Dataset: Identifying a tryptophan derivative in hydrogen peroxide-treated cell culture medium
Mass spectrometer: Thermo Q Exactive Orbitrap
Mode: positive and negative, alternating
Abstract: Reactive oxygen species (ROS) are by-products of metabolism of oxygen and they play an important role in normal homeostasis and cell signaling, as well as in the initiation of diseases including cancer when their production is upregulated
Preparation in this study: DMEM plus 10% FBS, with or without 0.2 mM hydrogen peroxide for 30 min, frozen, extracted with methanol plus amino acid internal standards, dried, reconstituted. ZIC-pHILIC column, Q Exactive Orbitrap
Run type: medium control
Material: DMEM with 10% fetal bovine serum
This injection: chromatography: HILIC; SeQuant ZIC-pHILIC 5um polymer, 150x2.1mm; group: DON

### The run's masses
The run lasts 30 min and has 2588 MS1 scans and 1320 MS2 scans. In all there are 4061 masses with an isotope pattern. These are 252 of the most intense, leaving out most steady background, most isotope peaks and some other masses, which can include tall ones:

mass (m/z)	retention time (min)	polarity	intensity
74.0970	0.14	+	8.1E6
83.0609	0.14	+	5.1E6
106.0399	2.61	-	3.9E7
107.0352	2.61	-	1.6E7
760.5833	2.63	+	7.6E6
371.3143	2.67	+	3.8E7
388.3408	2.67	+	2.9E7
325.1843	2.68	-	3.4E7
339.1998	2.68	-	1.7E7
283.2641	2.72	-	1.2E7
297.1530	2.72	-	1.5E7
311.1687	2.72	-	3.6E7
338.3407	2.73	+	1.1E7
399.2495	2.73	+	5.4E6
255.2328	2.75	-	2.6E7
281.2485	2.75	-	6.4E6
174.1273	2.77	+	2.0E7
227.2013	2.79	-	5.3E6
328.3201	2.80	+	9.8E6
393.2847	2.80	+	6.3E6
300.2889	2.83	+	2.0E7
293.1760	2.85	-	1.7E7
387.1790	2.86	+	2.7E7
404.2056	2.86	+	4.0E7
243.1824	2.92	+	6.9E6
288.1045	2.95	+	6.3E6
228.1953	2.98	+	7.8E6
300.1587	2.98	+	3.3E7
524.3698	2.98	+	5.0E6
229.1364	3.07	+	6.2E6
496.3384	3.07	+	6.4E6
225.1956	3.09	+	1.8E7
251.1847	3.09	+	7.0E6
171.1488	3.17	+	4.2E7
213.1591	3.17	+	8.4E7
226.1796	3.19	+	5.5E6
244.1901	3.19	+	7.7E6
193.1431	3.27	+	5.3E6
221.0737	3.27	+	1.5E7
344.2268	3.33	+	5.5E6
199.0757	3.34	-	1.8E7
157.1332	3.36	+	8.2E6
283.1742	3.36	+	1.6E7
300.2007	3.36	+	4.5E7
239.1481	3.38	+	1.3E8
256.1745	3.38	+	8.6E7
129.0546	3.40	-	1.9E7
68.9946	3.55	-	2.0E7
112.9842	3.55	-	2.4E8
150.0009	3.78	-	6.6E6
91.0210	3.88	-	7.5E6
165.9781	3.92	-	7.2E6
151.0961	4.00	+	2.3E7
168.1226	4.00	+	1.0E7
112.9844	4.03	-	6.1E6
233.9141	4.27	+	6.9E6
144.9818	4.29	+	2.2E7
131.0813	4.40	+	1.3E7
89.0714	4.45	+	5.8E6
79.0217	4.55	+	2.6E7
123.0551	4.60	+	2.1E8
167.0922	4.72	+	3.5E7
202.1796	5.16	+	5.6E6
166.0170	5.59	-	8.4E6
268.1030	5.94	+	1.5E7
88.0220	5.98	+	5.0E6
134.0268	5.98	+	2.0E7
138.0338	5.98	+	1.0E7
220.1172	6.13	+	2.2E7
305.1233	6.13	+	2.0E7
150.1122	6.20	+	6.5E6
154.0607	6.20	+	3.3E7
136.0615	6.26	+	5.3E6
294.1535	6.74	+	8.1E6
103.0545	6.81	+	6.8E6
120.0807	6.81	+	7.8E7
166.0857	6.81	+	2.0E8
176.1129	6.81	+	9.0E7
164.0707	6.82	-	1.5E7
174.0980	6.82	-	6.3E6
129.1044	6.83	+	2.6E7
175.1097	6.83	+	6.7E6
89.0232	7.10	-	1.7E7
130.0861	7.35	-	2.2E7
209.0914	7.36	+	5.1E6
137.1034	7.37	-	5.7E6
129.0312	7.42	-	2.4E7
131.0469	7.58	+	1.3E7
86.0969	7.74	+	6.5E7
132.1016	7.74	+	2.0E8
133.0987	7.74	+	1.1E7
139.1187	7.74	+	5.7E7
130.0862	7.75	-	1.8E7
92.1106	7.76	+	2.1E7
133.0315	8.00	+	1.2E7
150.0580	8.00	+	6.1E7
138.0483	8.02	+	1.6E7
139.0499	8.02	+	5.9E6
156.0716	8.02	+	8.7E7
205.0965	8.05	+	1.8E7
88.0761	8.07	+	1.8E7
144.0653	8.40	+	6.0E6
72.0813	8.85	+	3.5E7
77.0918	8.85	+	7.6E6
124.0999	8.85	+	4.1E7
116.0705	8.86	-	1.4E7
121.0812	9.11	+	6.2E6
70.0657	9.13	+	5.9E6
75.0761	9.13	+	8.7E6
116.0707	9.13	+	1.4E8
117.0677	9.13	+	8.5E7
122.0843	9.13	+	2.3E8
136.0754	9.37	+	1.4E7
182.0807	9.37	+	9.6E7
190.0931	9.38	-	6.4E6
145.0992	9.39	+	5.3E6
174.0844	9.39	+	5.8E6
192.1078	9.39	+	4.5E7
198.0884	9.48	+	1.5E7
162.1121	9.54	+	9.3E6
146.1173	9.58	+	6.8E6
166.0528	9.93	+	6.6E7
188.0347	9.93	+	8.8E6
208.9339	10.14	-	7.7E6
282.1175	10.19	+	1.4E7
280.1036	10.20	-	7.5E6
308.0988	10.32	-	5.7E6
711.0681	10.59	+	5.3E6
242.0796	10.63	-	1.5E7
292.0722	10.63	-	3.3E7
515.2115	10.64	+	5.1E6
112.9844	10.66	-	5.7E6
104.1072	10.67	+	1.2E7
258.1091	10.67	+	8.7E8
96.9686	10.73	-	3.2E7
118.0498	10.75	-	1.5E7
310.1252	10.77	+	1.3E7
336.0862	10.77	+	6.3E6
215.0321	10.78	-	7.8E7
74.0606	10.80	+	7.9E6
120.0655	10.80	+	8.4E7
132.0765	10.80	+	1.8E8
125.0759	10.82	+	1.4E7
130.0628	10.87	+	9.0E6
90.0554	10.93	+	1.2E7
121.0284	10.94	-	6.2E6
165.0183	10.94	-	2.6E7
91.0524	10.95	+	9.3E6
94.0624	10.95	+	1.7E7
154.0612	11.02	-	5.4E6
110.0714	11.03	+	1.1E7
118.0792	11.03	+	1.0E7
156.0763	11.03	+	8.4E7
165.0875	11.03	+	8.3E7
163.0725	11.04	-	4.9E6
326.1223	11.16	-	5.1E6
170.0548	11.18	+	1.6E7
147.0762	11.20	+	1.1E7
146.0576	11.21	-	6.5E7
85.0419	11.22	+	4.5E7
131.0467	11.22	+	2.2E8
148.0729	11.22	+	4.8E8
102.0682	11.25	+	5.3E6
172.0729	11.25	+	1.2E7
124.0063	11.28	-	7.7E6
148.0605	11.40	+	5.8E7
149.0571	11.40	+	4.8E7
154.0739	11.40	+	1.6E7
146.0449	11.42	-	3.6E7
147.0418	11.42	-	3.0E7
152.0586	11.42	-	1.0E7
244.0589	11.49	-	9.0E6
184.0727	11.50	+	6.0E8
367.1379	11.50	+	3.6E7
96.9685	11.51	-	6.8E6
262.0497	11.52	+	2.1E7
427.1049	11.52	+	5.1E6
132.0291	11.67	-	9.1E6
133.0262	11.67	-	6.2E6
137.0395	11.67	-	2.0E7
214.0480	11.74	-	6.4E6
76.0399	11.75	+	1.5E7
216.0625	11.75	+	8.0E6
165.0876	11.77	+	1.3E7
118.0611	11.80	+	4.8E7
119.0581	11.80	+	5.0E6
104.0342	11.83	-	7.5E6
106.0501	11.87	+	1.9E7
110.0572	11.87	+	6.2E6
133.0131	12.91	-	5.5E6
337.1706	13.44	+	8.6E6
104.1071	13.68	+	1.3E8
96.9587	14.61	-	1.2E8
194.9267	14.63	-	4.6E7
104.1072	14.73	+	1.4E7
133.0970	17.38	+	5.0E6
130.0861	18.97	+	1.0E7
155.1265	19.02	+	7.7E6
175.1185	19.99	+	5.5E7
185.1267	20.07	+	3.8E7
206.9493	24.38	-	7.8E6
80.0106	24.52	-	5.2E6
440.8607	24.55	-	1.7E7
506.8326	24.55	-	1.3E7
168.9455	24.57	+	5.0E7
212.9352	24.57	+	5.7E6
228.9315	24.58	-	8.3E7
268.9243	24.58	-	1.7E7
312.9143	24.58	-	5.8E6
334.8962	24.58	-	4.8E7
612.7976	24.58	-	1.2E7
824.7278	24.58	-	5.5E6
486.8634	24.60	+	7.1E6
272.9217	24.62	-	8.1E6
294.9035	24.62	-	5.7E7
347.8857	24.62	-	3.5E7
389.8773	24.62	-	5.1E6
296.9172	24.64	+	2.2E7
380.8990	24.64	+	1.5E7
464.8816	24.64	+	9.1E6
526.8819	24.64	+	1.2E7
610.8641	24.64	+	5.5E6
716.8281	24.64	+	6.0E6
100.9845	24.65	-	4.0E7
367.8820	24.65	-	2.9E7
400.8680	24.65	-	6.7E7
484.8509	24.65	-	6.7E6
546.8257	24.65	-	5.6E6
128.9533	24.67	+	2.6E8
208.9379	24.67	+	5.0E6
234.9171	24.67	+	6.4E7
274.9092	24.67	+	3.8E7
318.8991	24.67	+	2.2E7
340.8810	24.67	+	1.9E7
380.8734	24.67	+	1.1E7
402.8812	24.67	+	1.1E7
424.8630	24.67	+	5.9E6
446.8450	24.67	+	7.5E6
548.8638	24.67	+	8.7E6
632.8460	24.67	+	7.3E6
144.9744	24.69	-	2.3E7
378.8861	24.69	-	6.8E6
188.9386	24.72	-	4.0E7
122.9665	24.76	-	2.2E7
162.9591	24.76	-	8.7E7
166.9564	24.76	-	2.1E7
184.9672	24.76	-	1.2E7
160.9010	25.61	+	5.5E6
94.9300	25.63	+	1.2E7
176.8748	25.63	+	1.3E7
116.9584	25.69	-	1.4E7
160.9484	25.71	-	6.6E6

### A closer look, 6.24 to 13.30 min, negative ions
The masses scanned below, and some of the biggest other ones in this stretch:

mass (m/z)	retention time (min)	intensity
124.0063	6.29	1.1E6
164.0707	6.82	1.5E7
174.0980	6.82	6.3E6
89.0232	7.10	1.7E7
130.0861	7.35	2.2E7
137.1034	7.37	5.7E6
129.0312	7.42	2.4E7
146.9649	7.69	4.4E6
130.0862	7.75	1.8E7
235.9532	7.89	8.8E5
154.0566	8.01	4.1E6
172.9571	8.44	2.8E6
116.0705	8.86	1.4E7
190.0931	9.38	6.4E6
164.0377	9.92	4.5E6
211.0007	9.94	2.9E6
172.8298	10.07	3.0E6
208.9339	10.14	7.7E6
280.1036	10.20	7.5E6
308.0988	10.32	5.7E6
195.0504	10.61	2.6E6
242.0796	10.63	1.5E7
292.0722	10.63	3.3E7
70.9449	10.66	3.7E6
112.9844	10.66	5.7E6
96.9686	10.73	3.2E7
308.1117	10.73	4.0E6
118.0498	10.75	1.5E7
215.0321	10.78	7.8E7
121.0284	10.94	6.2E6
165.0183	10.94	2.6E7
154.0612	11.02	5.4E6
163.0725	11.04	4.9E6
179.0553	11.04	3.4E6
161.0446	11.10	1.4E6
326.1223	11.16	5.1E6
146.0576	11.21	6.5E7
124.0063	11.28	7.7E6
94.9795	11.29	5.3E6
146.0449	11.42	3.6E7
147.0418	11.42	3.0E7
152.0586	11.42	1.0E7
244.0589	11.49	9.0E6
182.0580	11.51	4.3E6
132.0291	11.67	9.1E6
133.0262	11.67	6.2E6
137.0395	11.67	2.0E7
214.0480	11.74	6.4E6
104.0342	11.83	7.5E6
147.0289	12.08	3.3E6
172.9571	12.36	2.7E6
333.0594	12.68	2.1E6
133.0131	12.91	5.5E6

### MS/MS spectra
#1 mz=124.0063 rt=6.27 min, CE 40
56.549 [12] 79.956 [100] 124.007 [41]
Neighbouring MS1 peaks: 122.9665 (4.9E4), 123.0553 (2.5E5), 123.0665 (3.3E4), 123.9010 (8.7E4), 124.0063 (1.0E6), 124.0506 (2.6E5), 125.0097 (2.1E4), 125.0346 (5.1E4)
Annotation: Reads as inorganic or metal-containing ion. A better scan would help confirm this. Confidence 0.78.

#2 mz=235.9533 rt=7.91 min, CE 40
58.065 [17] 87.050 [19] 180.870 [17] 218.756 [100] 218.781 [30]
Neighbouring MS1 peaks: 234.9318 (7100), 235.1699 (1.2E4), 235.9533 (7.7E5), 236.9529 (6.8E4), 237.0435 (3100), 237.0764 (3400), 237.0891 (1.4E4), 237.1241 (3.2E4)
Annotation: Reads as inorganic or metal-containing ion. Confidence 0.65.

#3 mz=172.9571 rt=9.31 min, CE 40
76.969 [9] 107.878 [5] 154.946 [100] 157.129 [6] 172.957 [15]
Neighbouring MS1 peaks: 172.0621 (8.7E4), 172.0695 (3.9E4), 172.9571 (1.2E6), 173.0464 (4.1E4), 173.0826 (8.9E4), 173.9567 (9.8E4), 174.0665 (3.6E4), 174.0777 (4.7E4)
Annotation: Reads as inorganic or metal-containing ion. Confidence 0.65.

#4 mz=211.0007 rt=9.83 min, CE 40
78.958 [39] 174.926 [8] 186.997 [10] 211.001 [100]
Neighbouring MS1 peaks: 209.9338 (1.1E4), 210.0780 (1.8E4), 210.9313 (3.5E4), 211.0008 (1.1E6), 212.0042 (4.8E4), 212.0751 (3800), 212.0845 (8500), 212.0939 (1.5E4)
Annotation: Ion formula probably C5H8O7P-. A better scan would help confirm this.

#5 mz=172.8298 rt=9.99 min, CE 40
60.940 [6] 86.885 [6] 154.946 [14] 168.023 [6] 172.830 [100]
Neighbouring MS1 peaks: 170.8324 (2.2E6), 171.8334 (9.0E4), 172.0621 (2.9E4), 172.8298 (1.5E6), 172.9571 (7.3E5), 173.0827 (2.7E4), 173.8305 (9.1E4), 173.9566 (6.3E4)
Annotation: Reads as inorganic or metal-containing ion. Confidence 0.65.

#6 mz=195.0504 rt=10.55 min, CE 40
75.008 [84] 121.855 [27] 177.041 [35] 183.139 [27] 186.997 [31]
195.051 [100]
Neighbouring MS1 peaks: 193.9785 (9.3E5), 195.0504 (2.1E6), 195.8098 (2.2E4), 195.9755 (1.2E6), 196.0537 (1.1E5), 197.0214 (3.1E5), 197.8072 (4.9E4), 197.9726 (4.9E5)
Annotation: C6H11O7-; most likely C6H12O7 as [M-H]-. No structure assigned.

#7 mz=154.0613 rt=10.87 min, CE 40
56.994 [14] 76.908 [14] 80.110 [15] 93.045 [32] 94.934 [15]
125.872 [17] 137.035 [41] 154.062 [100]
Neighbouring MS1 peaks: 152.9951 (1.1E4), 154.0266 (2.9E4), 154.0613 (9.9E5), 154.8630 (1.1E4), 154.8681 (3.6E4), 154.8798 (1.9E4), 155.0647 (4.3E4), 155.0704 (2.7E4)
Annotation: Composition C6H8N3O2-; not identified further. A better scan would help confirm this.

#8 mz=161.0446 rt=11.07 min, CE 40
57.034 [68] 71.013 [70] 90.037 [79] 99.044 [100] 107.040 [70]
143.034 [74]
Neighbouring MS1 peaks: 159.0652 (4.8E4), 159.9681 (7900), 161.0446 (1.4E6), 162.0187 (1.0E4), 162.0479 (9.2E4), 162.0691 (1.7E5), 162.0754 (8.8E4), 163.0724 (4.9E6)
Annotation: Composition C6H9O5-; not identified further. A better scan would help confirm this.

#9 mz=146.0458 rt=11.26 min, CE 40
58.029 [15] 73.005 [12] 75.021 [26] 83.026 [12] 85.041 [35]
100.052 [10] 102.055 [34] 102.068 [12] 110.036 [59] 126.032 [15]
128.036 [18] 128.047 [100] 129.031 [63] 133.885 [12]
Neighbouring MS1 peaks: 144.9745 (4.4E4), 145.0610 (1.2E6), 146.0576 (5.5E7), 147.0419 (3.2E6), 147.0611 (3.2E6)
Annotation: Composition C5H8NO4-; not identified further. A better scan would help confirm this. Some main peaks are unassigned, so the spectrum may be mixed. The spectrum may be mixed.

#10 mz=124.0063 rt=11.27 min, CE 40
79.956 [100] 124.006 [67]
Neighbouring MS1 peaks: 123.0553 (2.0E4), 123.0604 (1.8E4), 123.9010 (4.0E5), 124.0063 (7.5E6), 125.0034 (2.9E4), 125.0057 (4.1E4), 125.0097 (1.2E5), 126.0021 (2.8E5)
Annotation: Reads as inorganic or metal-containing ion. A better scan would help confirm this. Confidence 0.77.

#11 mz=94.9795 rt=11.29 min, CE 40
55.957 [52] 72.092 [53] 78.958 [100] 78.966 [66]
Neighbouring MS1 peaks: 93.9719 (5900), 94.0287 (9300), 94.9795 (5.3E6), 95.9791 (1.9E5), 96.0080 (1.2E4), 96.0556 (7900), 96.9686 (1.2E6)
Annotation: Reads as inorganic or metal-containing ion. Confidence 0.65.

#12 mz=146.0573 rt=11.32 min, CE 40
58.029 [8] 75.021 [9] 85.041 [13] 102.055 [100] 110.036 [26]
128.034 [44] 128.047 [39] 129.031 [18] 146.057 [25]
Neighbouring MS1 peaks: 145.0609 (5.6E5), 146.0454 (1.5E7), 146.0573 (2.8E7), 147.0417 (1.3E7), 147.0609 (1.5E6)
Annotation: C4H8N3O3-; most likely C4H9N3O3 as [M-H]-. No structure assigned.

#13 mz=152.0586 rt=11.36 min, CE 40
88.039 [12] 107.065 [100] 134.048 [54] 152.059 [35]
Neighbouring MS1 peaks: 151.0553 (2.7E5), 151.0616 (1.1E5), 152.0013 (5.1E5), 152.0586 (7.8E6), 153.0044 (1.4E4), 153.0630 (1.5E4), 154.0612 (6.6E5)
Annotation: Precursor loses H2O to 134.048.

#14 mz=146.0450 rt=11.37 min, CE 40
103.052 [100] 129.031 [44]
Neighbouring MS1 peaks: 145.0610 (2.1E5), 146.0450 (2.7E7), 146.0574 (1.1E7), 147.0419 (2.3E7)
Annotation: Composition C5H8NO4-; not identified further. A better scan would help confirm this. Some main peaks are unassigned, so the spectrum may be mixed.

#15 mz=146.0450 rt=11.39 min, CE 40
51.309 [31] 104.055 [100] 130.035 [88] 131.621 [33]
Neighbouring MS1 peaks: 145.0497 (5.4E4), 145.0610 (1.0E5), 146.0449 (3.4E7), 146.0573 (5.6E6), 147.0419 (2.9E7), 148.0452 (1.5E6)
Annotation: Composition C5H8NO4-; not identified further. A better scan would help confirm this. Some main peaks are unassigned, so the spectrum may be mixed.

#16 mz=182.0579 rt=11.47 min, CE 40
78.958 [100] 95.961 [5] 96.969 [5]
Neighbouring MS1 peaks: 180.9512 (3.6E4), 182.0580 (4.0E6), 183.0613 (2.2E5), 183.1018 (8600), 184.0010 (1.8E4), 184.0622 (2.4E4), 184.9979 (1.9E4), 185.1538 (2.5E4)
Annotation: Reads as inorganic or metal-containing ion. Confidence 0.80.

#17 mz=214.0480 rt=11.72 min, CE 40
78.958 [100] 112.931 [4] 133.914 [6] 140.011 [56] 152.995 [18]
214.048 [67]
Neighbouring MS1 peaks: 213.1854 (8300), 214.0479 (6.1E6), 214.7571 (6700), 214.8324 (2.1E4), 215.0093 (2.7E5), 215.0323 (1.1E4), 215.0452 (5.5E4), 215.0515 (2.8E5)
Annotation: Ion formula probably C5H13NO6P-. A better scan would help confirm this.

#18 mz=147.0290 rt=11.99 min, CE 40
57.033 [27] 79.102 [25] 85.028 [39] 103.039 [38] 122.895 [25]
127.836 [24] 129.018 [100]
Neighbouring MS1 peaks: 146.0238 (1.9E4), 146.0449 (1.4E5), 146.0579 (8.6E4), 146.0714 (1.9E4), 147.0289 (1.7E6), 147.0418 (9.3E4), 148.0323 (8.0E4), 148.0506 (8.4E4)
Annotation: Ion formula probably C5H7O5-. A better scan would help confirm this.

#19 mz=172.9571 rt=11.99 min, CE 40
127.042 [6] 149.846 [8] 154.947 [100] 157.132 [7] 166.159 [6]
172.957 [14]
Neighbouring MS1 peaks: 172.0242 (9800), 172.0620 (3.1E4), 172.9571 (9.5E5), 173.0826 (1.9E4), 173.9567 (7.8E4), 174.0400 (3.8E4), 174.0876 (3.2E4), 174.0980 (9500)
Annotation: Reads as inorganic or metal-containing ion. Confidence 0.65.

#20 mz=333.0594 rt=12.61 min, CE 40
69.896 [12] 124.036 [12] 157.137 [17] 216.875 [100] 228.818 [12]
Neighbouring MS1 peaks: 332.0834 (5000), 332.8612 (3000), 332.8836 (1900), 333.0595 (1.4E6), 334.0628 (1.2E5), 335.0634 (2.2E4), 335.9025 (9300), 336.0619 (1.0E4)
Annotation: Reads as inorganic or metal-containing ion. Confidence 0.65.

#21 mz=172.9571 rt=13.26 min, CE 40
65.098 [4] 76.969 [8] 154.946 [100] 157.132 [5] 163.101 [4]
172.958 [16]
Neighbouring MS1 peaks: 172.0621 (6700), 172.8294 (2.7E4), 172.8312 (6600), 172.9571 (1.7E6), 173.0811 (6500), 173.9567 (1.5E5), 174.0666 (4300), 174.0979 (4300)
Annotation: Reads as inorganic or metal-containing ion. Confidence 0.65.

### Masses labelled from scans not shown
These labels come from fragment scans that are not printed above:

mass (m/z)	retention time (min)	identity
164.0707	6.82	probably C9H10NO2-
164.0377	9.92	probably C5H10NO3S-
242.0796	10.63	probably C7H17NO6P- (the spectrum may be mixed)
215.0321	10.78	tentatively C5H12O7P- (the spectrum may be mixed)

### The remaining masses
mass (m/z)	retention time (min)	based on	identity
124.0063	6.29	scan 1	probably an inorganic or metal-containing ion
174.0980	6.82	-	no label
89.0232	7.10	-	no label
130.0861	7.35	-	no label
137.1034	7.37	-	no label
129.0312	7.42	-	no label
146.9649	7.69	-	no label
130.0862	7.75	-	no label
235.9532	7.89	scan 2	probably an inorganic or metal-containing ion
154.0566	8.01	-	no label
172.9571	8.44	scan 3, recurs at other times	probably an inorganic or metal-containing ion (perhaps background, or a peak's tail)
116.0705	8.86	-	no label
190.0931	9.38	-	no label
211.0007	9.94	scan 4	tentatively C5H8O7P-
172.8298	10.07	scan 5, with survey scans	probably an isotope peak of 170.8323
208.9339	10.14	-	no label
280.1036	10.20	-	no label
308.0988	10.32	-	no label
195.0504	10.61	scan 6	probably C6H12O7 [M-H]-
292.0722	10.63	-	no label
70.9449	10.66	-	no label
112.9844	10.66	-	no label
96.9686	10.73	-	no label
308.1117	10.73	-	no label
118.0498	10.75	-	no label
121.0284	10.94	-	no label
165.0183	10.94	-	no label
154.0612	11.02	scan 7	probably C6H8N3O2-
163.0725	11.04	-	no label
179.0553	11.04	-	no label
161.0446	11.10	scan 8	probably C6H9O5-
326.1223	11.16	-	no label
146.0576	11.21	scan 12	probably C4H9N3O3 [M-H]-
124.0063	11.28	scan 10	probably an inorganic or metal-containing ion
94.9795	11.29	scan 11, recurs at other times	probably an inorganic or metal-containing ion (perhaps background, or a peak's tail)
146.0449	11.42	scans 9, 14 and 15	probably C5H8NO4- (the spectrum may be mixed)
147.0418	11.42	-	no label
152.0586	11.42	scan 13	no label
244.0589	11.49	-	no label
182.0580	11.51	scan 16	probably an inorganic or metal-containing ion
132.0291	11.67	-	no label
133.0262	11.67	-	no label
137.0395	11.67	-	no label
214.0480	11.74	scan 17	tentatively C5H13NO6P-
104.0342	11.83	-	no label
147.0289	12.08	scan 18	tentatively C5H7O5-
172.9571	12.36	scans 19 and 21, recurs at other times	probably an inorganic or metal-containing ion (perhaps background, or a peak's tail)
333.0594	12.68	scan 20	probably an inorganic or metal-containing ion
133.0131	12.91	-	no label